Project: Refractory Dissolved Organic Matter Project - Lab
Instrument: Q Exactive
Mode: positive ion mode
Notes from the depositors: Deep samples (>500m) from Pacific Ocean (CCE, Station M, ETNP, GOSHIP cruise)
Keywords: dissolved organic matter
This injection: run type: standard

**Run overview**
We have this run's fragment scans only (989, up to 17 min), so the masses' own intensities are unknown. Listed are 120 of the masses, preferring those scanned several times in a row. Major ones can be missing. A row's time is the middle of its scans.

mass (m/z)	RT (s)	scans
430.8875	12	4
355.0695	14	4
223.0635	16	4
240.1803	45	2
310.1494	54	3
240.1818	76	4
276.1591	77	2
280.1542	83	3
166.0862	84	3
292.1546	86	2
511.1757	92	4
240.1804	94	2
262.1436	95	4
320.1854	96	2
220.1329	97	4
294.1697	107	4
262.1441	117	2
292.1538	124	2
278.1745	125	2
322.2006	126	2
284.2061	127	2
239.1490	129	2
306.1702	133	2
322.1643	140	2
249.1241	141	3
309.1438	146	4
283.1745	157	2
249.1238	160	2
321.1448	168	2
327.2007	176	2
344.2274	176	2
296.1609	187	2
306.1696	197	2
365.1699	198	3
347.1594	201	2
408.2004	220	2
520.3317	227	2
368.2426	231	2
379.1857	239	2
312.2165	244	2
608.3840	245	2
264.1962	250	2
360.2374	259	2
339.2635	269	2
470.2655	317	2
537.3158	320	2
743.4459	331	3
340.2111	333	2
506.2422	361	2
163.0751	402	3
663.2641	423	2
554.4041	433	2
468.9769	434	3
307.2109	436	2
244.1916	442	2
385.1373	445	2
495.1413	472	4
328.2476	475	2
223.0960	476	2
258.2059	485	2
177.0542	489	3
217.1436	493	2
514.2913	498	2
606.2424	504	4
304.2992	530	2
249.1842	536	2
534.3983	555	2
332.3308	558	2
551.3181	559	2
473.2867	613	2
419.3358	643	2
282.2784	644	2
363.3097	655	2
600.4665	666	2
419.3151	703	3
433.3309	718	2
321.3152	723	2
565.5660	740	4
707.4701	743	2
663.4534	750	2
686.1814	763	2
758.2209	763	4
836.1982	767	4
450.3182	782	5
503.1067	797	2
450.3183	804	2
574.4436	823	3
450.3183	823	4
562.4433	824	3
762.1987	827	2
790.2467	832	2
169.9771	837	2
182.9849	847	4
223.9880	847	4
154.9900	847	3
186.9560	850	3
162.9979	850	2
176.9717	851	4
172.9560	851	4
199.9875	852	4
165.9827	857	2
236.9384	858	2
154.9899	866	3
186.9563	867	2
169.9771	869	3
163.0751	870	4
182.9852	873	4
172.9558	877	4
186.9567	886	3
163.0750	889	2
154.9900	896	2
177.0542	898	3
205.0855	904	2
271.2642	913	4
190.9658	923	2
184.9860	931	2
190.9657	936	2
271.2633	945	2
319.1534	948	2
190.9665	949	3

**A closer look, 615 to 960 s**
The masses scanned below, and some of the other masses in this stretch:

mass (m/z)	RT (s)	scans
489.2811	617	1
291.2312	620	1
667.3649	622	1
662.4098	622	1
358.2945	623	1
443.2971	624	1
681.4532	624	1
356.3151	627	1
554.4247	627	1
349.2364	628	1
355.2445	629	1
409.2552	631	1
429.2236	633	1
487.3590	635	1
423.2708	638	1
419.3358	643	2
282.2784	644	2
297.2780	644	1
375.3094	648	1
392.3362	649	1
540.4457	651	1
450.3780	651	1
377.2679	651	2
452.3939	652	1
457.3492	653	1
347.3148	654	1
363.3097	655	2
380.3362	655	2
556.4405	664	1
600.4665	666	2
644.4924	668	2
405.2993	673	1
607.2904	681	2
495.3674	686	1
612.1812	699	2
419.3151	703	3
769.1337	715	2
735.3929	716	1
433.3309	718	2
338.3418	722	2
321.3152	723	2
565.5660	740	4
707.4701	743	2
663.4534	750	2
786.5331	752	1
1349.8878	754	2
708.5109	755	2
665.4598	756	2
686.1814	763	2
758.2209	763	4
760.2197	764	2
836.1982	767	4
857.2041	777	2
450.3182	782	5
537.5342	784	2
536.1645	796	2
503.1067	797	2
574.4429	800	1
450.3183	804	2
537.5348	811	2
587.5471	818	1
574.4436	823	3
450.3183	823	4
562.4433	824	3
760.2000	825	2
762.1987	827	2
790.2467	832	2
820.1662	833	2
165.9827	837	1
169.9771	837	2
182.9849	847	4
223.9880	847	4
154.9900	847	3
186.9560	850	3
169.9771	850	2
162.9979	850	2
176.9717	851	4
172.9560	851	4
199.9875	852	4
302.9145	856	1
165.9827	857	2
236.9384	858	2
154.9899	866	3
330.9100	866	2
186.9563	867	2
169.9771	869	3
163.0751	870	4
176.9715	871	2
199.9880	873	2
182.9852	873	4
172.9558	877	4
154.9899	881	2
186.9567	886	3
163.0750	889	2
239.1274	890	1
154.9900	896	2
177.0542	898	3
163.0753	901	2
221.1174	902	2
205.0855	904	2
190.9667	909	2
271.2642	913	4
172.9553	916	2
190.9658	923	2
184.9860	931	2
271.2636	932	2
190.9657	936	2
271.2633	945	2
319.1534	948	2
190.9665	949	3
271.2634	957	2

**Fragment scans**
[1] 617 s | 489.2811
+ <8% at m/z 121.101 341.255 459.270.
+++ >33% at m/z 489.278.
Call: Ion formula probably C26H42NaO7+. Estimated probability 0.71.
Peaks: 489.278 = C26H42NaO7+ (precursor); 459.270 = C25H40NaO6+ loss of CH2O; 121.101 = C9H13+

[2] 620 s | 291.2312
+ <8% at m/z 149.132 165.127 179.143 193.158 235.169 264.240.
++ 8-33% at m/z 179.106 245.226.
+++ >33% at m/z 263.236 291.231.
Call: Composition C19H31O2+; not identified further. Estimated probability 1.00.
Peaks: 291.231 = C19H31O2+ (precursor); 263.236 = C18H31O+ loss of CO; 245.226 = C18H29+ loss of CH2O2; 235.169 = C15H23O2+ loss of C4H8; 193.158 = C13H21O+ loss of C6H10O; 179.143 = C12H19O+; 179.106 = C11H15O2+; 165.127 = C11H17O+; 149.132 = C11H17+

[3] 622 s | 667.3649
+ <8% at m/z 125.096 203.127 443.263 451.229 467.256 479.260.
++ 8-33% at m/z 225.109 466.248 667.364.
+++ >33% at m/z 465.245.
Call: Likely formula C33H56O12 ([M+Na]+, ion C33H56NaO12+). Estimated probability 0.99. Likely class: Glycerolipids.
Possible structures for C33H56O12 [M+Na]+ (probability): COC(=O)CCCCCCCC(=O)OCC(COC(=O)CCCCCCCC(=O)OC)OC(=O)CCCCCCCC(=O)OC (in silico) (0.20); none of these (0.80)
Peaks: 667.364 = C33H56NaO12+ (precursor); 465.245 = C23H38NaO8+; 443.263 = C23H39O8+; 225.109 = C10H18NaO4+; 203.127 = C10H19O4+

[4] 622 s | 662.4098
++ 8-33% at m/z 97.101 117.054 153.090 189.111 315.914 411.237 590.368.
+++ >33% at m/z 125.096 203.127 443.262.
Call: Comes out with scan 3, and the two masses fit one molecule, C33H56O12, as [M+Na]+ there and [M+NH4]+ here. The ion is then C33H60NO12+.
Peaks: 590.368 = C33H52NO8+; 443.262 = C23H39O8+; 411.237 = C22H35O7+; 203.127 = C10H19O4+; 189.111 = C9H17O4+; 153.090 = C9H13O2+; 125.096 = C8H13O+; 117.054 = C5H9O3+; 97.101 = C7H13+

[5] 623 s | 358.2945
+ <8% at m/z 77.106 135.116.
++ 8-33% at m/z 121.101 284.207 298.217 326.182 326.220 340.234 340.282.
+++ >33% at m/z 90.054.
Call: Composition C20H40NO4+; not identified further. Estimated probability 0.97. Likely class: Carboxylic acids and derivatives.
Peaks: 135.116 = C10H15+; 121.101 = C9H13+; 90.054 = C3H8NO2+

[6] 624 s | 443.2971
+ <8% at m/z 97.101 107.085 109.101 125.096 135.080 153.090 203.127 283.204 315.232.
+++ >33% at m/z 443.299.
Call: By mass alone: 135.080 C9H11O+, 125.096 C8H13O+, 109.101 C8H13+, 107.085 C8H11+, 97.101 C7H13+. Tentative formulas, best first: C22H44NaO7+ 0.16.

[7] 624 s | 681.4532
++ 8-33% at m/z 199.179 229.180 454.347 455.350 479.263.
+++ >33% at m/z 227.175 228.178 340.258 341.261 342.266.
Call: Ion formula probably C34H61N6O8+. Estimated probability 0.59.
Peaks: 479.263 = C26H39O8+; 455.350 = C30H47O3+; 454.347 = C21H48N3O7+; 342.266 = C22H34N2O+•; 340.258 = C18H34N3O3+; 227.175 = C12H23N2O2+; 199.179 = C11H23N2O+

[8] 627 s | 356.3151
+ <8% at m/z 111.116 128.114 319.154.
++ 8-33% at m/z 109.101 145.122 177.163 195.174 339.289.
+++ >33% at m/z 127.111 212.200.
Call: Composition C21H42NO3+; not identified further. Estimated probability 0.94.
Peaks: 339.289 = C21H39O3+ loss of NH3; 212.200 = C13H26NO+; 195.174 = C13H23O+; 177.163 = C13H21+; 145.122 = C8H17O2+; 127.111 = C8H15O+; 111.116 = C8H15+; 109.101 = C8H13+

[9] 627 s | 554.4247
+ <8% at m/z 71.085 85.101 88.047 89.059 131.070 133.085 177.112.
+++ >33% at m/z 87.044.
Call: [M+NH4]+ of C28H56O9; a weak lead is CCCCCCCCCCCCOCCOCCOCCOCCOCCOCCOCCOC(C)=O or something close to it. Estimated probability 0.52. Likely class: Carboxylic acids and derivatives.
Peaks: 133.085 = C6H13O3+; 89.059 = C4H9O2+; 87.044 = C4H7O2+; 85.101 = C6H13+; 71.085 = C5H11+

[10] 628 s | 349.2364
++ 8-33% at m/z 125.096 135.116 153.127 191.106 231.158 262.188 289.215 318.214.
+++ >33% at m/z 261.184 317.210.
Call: Likely formula C21H32O4 ([M+H]+, ion C21H33O4+). Estimated probability 0.88.
Peaks: 317.210 = C20H29O3+ loss of CH4O; 289.215 = C19H29O2+ loss of C2H4O2; 261.184 = C17H25O2+ loss of C4H8O2; 231.158 = C12H23O4+; 191.106 = C12H15O2+; 153.127 = C10H17O+; 135.116 = C10H15+; 125.096 = C8H13O+

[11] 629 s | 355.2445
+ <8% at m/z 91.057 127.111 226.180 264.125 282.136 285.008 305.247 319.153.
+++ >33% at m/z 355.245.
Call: Composition C18H36NaO5+; not identified further. Another ion of the same compound would help confirm this.

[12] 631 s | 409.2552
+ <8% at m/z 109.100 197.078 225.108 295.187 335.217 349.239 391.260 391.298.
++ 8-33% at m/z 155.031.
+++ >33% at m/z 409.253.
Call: Ion formula probably C21H38NaO6+. Estimated probability 0.57.
Peaks: 409.253 = C21H38NaO6+ (precursor); 335.217 = C18H32NaO4+ loss of C3H6O2; 295.187 = C15H28NaO4+; 225.108 = C10H18NaO4+; 197.078 = C8H14NaO4+; 155.031 = C5H8NaO4+; 109.100 = C8H13+

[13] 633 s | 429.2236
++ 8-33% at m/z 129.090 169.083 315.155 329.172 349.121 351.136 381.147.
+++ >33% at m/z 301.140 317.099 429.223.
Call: Ion formula probably C23H34NaO6+. Estimated probability 0.83.
Peaks: 429.223 = C23H34NaO6+ (precursor); 329.172 = C20H25O4+; 317.099 = C15H18NaO6+; 315.155 = C17H24NaO4+; 301.140 = C16H22NaO4+; 169.083 = C7H14NaO3+; 129.090 = C7H13O2+

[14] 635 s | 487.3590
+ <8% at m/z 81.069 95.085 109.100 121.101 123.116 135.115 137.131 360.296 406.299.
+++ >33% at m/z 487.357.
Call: Likely formula C25H52O7 ([M+Na]+, ion C25H52NaO7+). Estimated probability 0.89. Likely class: Organooxygen compounds. Another ion of the same compound would help confirm this.
Peaks: 487.357 = C25H52NaO7+ (precursor); 135.115 = C10H15+; 123.116 = C9H15+; 121.101 = C9H13+; 109.100 = C8H13+; 95.085 = C7H11+; 81.069 = C6H9+

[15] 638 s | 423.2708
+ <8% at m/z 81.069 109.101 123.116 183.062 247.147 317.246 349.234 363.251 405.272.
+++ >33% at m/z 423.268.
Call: Ion formula probably C22H40NaO6+. Estimated probability 0.57.
Peaks: 423.268 = C22H40NaO6+ (precursor); 363.251 = C22H35O4+; 349.234 = C19H34NaO4+ loss of C3H6O2; 317.246 = C21H33O2+; 183.062 = C7H12NaO4+; 123.116 = C9H15+; 109.101 = C8H13+; 81.069 = C6H9+

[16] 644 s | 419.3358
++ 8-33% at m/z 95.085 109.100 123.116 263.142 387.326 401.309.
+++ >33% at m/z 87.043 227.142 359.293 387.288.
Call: Likely formula C23H46O6 ([M+H]+, ion C23H47O6+). A better scan would help confirm this. Estimated probability 0.81.
Possible structures for C23H46O6 [M+H]+ (probability): 2-[2-[2-(2-tridecoxyethoxy)ethoxy]ethoxy]ethyl acetate, CCCCCCCCCCCCCOCCOCCOCCOCCOC(C)=O (0.21); CCCCOCCOCCOCCOCCCC(=O)OCCC(C)CC(C)(C)C (0.03); none of these (0.76)
Peaks: 123.116 = C9H15+; 109.100 = C8H13+; 95.085 = C7H11+; 87.043 = C4H7O2+

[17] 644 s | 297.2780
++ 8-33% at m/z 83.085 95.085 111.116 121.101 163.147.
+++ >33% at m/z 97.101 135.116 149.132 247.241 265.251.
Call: Likely formula C19H36O2 ([M+H]+, ion C19H37O2+). Estimated probability 0.84. Likely class: Fatty Acyls.
Peaks: 265.251 = C18H33O+ loss of CH4O; 247.241 = C18H31+; 163.147 = C12H19+; 149.132 = C11H17+; 135.116 = C10H15+; 121.101 = C9H13+; 111.116 = C8H15+; 97.101 = C7H13+; 95.085 = C7H11+; 83.085 = C6H11+

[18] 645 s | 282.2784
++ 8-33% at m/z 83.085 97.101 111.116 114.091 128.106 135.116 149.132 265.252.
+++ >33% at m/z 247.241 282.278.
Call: Tentatively the lipid FA 18:1 amide (C18H35NO, [M+H]+). Estimated probability 0.53.
Peaks: 282.278 = C18H36NO+ (precursor); 265.252 = C18H33O+ loss of NH3; 247.241 = C18H31+ loss of H2O + NH3; 149.132 = C11H17+; 135.116 = C10H15+; 128.106 = C7H14NO+; 114.091 = C6H12NO+; 111.116 = C8H15+; 97.101 = C7H13+; 83.085 = C6H11+

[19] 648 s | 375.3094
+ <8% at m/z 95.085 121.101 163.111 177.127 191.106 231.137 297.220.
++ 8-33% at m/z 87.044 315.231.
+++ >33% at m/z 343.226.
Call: Composition C21H43O5+; not identified further. A better scan would help confirm this. Some main peaks are unassigned, so the spectrum may be mixed.

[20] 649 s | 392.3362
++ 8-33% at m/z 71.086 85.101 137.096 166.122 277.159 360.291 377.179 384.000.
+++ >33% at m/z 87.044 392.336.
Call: [M+NH4]+ of C21H42O5; a weak lead is 2-[2-(2-tridecoxyethoxy)ethoxy]ethyl acetate, CCCCCCCCCCCCCOCCOCCOCCOC(C)=O or something close to it. A better scan would help confirm this. Estimated probability 0.60.
Peaks: 392.336 = C21H46NO5+ (precursor); 166.122 = C10H16NO+; 137.096 = C9H13O+; 87.044 = C4H7O2+; 85.101 = C6H13+; 71.086 = C5H11+

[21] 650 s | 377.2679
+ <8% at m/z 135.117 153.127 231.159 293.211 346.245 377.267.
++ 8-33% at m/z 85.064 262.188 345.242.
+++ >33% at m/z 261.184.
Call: Likely formula C23H36O4 ([M+H]+, ion C23H37O4+). Estimated probability 0.93.
Peaks: 377.267 = C23H37O4+ (precursor); 345.242 = C22H33O3+ loss of CH4O; 293.211 = C18H29O3+ loss of C5H8O; 261.184 = C17H25O2+; 231.159 = C12H23O4+; 153.127 = C10H17O+; 135.117 = C10H15+; 85.064 = C5H9O+

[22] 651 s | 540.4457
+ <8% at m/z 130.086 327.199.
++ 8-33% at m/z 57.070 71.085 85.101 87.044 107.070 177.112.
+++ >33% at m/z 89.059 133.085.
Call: [M+NH4]+ of C28H58O8; a weak lead is CCCCCCCCCCCCCCOCCOCCOCCOCCOCCOCCOCCO or something close to it. Estimated probability 0.50. Likely class: Organooxygen compounds.
Peaks: 327.199 = C14H31O8+; 107.070 = C4H11O3+; 87.044 = C4H7O2+; 85.101 = C6H13+; 71.085 = C5H11+; 57.070 = C4H9+

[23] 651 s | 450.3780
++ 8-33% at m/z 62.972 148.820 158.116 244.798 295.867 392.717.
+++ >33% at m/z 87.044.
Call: Ion formula probably C24H52NO6+. Estimated probability 0.63.
Peaks: 158.116 = C8H16NO2+; 87.044 = C4H7O2+

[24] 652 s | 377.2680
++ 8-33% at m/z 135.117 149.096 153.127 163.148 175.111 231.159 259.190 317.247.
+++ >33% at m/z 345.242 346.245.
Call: Likely formula C23H36O4 ([M+H]+, ion C23H37O4+). Estimated probability 0.93.
Peaks: 345.242 = C22H33O3+ loss of CH4O; 317.247 = C21H33O2+ loss of C2H4O2; 259.190 = C14H27O4+; 231.159 = C12H23O4+; 175.111 = C12H15O+; 163.148 = C12H19+; 153.127 = C10H17O+; 149.096 = C10H13O+; 135.117 = C10H15+

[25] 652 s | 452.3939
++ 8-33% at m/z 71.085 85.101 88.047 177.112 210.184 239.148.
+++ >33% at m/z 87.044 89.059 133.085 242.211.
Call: Ion formula probably C24H54NO6+. Estimated probability 0.81.
Peaks: 242.211 = C14H28NO2+; 239.148 = C10H23O6+; 210.184 = C13H24NO+; 87.044 = C4H7O2+; 85.101 = C6H13+; 71.085 = C5H11+

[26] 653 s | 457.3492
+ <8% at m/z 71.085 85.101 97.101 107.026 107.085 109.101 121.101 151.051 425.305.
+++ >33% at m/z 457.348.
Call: Likely formula C24H50O6 ([M+Na]+, ion C24H50NaO6+). Another ion of the same compound would help confirm this. Estimated probability 0.78.
Peaks: 457.348 = C24H50NaO6+ (precursor); 121.101 = C9H13+; 109.101 = C8H13+; 107.085 = C8H11+; 97.101 = C7H13+; 85.101 = C6H13+; 71.085 = C5H11+

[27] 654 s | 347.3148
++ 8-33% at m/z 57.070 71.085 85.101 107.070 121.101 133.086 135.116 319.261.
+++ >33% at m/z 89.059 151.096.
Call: [M+H]+ of C20H42O4; a weak lead is 2-[2-(2-tetradecoxyethoxy)ethoxy]ethanol, CCCCCCCCCCCCCCOCCOCCOCCO or something close to it. Estimated probability 0.68. Likely class: Organooxygen compounds.
Peaks: 151.096 = C6H15O4+; 135.116 = C10H15+; 121.101 = C9H13+; 107.070 = C4H11O3+; 85.101 = C6H13+; 71.085 = C5H11+; 57.070 = C4H9+

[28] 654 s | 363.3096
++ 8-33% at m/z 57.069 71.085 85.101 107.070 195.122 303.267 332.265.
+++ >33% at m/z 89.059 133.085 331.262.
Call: Composition C20H43O5+; not identified further. Estimated probability 0.99. Likely class: Organooxygen compounds.
Peaks: 195.122 = C8H19O5+; 107.070 = C4H11O3+; 85.101 = C6H13+; 71.085 = C5H11+; 57.069 = C4H9+

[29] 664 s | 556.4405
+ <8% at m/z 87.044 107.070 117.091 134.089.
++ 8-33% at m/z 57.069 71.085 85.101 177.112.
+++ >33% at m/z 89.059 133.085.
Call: [M+NH4]+ of C28H58O9; a weak lead is Octaethylene glycol monododecyl ether, CCCCCCCCCCCCOCCOCCOCCOCCOCCOCCOCCOCCO or something close to it. Estimated probability 0.53. Likely class: Organooxygen compounds.
Possible structures for C28H58O9 [M+NH4]+ (probability): Octaethylene glycol monododecyl ether, CCCCCCCCCCCCOCCOCCOCCOCCOCCOCCOCCOCCO (0.34); none of these (0.66)
Peaks: 177.112 = C8H17O4+; 133.085 = C6H13O3+; 117.091 = C6H13O2+; 107.070 = C4H11O3+; 89.059 = C4H9O2+; 87.044 = C4H7O2+; 85.101 = C6H13+; 71.085 = C5H11+; 57.069 = C4H9+

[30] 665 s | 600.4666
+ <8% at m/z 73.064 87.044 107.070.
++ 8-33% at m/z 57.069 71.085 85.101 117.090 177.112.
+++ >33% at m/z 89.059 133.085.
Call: Putatively Polidocanol (C30H62O10, [M+NH4]+): CCCCCCCCCCCCOCCOCCOCCOCCOCCOCCOCCOCCOCCO The spectrum does not place double bonds or branches. (Organic oxygen compounds / Organooxygen compounds).
Peaks: 177.112 = C8H17O4+; 133.085 = C6H13O3+; 117.090 = C6H13O2+; 107.070 = C4H11O3+; 89.059 = C4H9O2+; 87.044 = C4H7O2+; 85.101 = C6H13+; 73.064 = C4H9O+; 71.085 = C5H11+; 57.069 = C4H9+

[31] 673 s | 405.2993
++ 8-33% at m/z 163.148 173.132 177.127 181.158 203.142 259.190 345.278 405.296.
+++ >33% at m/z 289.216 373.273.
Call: Composition C25H41O4+; not identified further. Estimated probability 0.97.
Peaks: 405.296 = C25H41O4+ (precursor); 373.273 = C24H37O3+ loss of CH4O; 345.278 = C23H37O2+ loss of C2H4O2; 289.216 = C19H29O2+; 259.190 = C14H27O4+; 203.142 = C14H19O+; 181.158 = C12H21O+; 177.127 = C12H17O+; 173.132 = C13H17+; 163.148 = C12H19+

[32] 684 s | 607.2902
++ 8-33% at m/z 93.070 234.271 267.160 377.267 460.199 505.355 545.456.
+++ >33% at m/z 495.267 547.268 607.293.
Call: Ion formula probably C36H39N4O5+.

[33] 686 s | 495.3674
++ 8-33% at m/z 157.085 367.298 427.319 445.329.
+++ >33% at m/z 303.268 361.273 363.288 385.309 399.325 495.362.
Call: Likely formula C29H50O6 ([M+H]+, ion C29H51O6+). Estimated probability 0.95.
Peaks: 495.362 = C29H51O6+ (precursor); 445.329 = C28H45O4+; 427.319 = C28H43O3+; 399.325 = C27H43O2+; 385.309 = C26H41O2+; 367.298 = C26H39O+; 363.288 = C23H39O3+; 361.273 = C23H37O3+; 303.268 = C21H35O+; 157.085 = C8H13O3+

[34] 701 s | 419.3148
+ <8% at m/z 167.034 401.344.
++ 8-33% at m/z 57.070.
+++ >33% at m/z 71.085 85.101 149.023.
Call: Level 4: C26H43O4+.
Peaks: 167.034 = C8H7O4+; 149.023 = C8H5O3+; 85.101 = C6H13+; 71.085 = C5H11+; 57.070 = C4H9+

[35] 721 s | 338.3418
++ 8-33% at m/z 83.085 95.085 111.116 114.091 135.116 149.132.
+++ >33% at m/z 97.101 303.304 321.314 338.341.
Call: Likely formula C22H43NO ([M+H]+, ion C22H44NO+). Estimated probability 0.99. Likely class: Fatty Acyls.
Peaks: 338.341 = C22H44NO+ (precursor); 321.314 = C22H41O+ loss of NH3; 303.304 = C22H39+ loss of H2O + NH3; 149.132 = C11H17+; 135.116 = C10H15+; 114.091 = C6H12NO+; 111.116 = C8H15+; 97.101 = C7H13+; 95.085 = C7H11+; 83.085 = C6H11+

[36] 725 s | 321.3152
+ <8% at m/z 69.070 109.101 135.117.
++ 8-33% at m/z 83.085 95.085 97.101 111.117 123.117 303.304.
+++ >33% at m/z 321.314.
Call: Elutes with scan 35, and the two masses fit one molecule, C22H43NO, as [M+H]+ there and [M+H-NH3]+ here. The ion is then C22H41O+.
Peaks: 321.314 = C22H41O+ (precursor); 303.304 = C22H39+ loss of H2O; 135.117 = C10H15+; 123.117 = C9H15+; 111.117 = C8H15+; 109.101 = C8H13+; 97.101 = C7H13+; 95.085 = C7H11+; 83.085 = C6H11+; 69.070 = C5H9+

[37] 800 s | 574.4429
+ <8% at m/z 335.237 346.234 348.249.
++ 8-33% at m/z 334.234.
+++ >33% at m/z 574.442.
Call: Likely formula C33H61NO5 ([M+Na]+, ion C33H61NNaO5+). Estimated probability 0.99. Likely class: Carboxylic acids and derivatives.
Possible structures for C33H61NO5 [M+Na]+ (probability): CC(C)CCCCCCCC=CCCC(=O)OC(CCCCCCCCCCC(C)C)CC(=O)NCC(=O)O (0.24); 2-[8-[(Z)-pentadec-9-enoyl]oxyhexadecanoylamino]acetic acid, CCCCCC=CCCCCCCCC(=O)OC(CCCCCCCC)CCCCCCC(=O)NCC(=O)O (0.13); none of these (0.63)
Peaks: 574.442 = C33H61NNaO5+ (precursor); 348.249 = C19H35NNaO3+; 334.234 = C18H33NNaO3+

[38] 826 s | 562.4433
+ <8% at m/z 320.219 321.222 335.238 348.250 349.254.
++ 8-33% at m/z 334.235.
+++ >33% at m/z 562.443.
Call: Likely formula C32H61NO5 ([M+Na]+, ion C32H61NNaO5+). Estimated probability 0.97. Likely class: Carboxylic acids and derivatives.
Possible structures for C32H61NO5 [M+Na]+ (probability): 2-(8-tetradecanoyloxyhexadecanoylamino)acetic acid, CCCCCCCCCCCCCC(=O)OC(CCCCCCCC)CCCCCCC(=O)NCC(=O)O (0.14); CC(C)CCCCCCCCCCC(=O)OC(CCCCCCCCCCC(C)C)CC(=O)NCC(=O)O (0.07); CCCCCCCCCCCCCC(=O)OC(CCCCCCCCCCCCC)CC(=O)NCC(=O)O (in silico) (0.06); none of these (0.73)
Peaks: 562.443 = C32H61NNaO5+ (precursor); 348.250 = C19H35NNaO3+; 334.235 = C18H33NNaO3+; 320.219 = C17H31NNaO3+

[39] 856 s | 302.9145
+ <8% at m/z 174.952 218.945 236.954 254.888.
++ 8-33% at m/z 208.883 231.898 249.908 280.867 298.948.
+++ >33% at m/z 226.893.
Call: Reads as inorganic or metal-containing ion. Estimated probability 0.80.

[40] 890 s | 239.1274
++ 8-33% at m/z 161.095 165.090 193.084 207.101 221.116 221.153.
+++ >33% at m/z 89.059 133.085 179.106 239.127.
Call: Likely formula C13H18O4 ([M+H]+, ion C13H19O4+). Estimated probability 0.94.
Peaks: 239.127 = C13H19O4+ (precursor); 221.116 = C13H17O3+ loss of H2O; 207.101 = C12H15O3+ loss of CH4O; 193.084 = C11H13O3+ loss of C2H6O; 179.106 = C11H15O2+ loss of C2H4O2; 165.090 = C10H13O2+ loss of C3H6O2; 161.095 = C11H13O+ loss of C2H6O3; 133.085 = C6H13O3+; 89.059 = C4H9O2+

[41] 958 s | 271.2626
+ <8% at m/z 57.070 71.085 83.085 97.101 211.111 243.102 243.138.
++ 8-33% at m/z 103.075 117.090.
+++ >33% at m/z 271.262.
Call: Composition C17H35O2+; not identified further. Estimated probability 1.00.
Possible structures for C17H34O2 [M+H]+ (probability): Methyl hexadecanoate, CCCCCCCCCCCCCCCC(=O)OC (0.25); none of these (0.75)
Peaks: 271.262 = C17H35O2+ (precursor); 117.090 = C6H13O2+; 103.075 = C5H11O2+; 97.101 = C7H13+; 83.085 = C6H11+; 71.085 = C5H11+; 57.070 = C4H9+

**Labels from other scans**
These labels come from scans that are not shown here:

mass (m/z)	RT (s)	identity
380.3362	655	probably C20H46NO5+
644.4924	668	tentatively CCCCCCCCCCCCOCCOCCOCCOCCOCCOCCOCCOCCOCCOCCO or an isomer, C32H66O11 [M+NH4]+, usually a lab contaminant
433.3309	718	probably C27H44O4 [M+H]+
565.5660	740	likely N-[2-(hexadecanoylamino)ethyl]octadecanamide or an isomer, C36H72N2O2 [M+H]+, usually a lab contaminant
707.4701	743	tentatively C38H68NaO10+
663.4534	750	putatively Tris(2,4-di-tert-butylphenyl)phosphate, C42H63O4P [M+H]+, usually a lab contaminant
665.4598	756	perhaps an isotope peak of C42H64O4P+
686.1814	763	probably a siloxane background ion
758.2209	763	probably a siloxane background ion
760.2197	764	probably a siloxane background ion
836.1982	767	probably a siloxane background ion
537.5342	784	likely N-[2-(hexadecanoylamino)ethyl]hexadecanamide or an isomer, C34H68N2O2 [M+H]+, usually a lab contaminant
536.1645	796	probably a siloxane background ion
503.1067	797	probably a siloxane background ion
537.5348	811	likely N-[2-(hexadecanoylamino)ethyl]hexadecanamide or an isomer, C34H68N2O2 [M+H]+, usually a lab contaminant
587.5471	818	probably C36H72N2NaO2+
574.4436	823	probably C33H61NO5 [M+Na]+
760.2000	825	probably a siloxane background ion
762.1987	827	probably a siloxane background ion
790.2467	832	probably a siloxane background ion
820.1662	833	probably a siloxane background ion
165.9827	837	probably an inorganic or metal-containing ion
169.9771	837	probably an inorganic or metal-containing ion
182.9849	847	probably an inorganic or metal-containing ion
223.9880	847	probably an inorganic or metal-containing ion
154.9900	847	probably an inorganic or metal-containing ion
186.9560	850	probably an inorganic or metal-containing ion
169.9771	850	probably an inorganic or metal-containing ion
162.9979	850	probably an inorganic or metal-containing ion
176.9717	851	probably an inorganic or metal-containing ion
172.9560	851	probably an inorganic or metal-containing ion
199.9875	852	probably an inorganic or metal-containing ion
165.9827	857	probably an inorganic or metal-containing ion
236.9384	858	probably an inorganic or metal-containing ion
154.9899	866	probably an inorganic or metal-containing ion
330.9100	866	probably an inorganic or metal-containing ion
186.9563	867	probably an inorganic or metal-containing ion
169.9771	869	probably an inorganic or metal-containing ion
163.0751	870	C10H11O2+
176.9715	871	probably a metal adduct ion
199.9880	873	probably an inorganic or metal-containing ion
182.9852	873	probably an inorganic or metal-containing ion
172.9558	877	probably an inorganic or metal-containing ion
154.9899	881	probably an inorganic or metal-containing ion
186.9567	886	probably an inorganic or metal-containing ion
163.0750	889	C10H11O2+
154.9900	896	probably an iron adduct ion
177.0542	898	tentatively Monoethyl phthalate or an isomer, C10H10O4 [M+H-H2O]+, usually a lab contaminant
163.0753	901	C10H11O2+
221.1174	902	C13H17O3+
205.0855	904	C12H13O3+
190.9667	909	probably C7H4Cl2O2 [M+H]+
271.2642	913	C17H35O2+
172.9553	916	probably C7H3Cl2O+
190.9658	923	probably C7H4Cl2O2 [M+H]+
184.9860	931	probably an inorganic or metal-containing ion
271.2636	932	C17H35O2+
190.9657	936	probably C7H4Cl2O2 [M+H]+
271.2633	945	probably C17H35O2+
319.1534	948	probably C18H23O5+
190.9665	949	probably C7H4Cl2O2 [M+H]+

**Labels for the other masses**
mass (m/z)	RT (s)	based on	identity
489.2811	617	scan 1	tentatively C26H42NaO7+
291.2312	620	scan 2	C19H31O2+
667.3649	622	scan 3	probably C33H56O12 [M+Na]+
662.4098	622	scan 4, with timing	probably [M+NH4]+ of the molecule that gives 667.3649 (C33H56O12)
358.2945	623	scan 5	C20H40NO4+
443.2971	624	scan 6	no label
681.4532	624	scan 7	tentatively C34H61N6O8+
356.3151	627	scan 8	C21H42NO3+
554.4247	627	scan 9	tentatively CCCCCCCCCCCCOCCOCCOCCOCCOCCOCCOCCOC(C)=O or an isomer, C28H56O9 [M+NH4]+, usually a lab contaminant
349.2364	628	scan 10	probably C21H32O4 [M+H]+
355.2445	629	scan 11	probably C18H36NaO5+
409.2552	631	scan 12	tentatively C21H38NaO6+
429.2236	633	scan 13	tentatively C23H34NaO6+
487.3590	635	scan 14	probably C25H52O7 [M+Na]+
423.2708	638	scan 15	tentatively C22H40NaO6+
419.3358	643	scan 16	probably C23H46O6 [M+H]+
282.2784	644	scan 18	tentatively FA 18:1 amide, C18H35NO [M+H]+, usually a lab contaminant
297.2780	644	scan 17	probably C19H36O2 [M+H]+
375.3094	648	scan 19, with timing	probably [M+H]+ of the molecule that gives 392.3362 (tentatively 2-[2-(2-tridecoxyethoxy)ethoxy]ethyl acetate or an isomer), usually a lab contaminant
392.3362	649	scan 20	tentatively 2-[2-(2-tridecoxyethoxy)ethoxy]ethyl acetate or an isomer, C21H42O5 [M+NH4]+, usually a lab contaminant
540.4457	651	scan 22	tentatively CCCCCCCCCCCCCCOCCOCCOCCOCCOCCOCCOCCO or an isomer, C28H58O8 [M+NH4]+, usually a lab contaminant
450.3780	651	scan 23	tentatively C24H52NO6+
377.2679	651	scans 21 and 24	probably C23H36O4 [M+H]+
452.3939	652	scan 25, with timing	probably [M+NH4]+ of the molecule that gives 457.3492 (C24H50O6)
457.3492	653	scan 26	probably C24H50O6 [M+Na]+
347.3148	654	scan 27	tentatively 2-[2-(2-tetradecoxyethoxy)ethoxy]ethanol or an isomer, C20H42O4 [M+H]+, usually a lab contaminant
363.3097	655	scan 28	C20H43O5+
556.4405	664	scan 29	tentatively Octaethylene glycol monododecyl ether or an isomer, C28H58O9 [M+NH4]+, usually a lab contaminant
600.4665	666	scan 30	putatively Polidocanol or an isomer, C30H62O10 [M+NH4]+, usually a lab contaminant
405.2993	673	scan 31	C25H41O4+
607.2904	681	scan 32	tentatively C36H39N4O5+
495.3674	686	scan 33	probably C29H50O6 [M+H]+
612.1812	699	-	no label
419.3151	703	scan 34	C26H43O4+
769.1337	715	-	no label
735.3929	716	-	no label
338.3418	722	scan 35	probably C22H43NO [M+H]+
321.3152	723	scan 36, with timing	probably [M+H-NH3]+ of the molecule that gives 338.3418 (C22H43NO)
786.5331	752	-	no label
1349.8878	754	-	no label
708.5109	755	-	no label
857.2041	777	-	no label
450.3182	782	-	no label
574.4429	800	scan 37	probably C33H61NO5 [M+Na]+
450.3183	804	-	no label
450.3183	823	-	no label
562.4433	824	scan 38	probably C32H61NO5 [M+Na]+
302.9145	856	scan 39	probably an inorganic or metal-containing ion
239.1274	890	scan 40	probably C13H18O4 [M+H]+
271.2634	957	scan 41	C17H35O2+

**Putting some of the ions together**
- At 622 s, 2 masses probably come from one molecule, C33H56O12: 667.3649 [M+Na]+ and 662.4098 [M+NH4]+.
- At 649 s, 2 masses probably come from one molecule, tentatively 2-[2-(2-tridecoxyethoxy)ethoxy]ethyl acetate or an isomer (C21H42O5), usually a lab contaminant: 392.3362 [M+NH4]+ and 375.3094 [M+H]+.
- At 653 s, 2 masses probably come from one molecule, C24H50O6: 457.3492 [M+Na]+ and 452.3939 [M+NH4]+.
- At 722 s, 2 masses probably come from one molecule, C22H43NO: 338.3418 [M+H]+ and 321.3152 [M+H-NH3]+.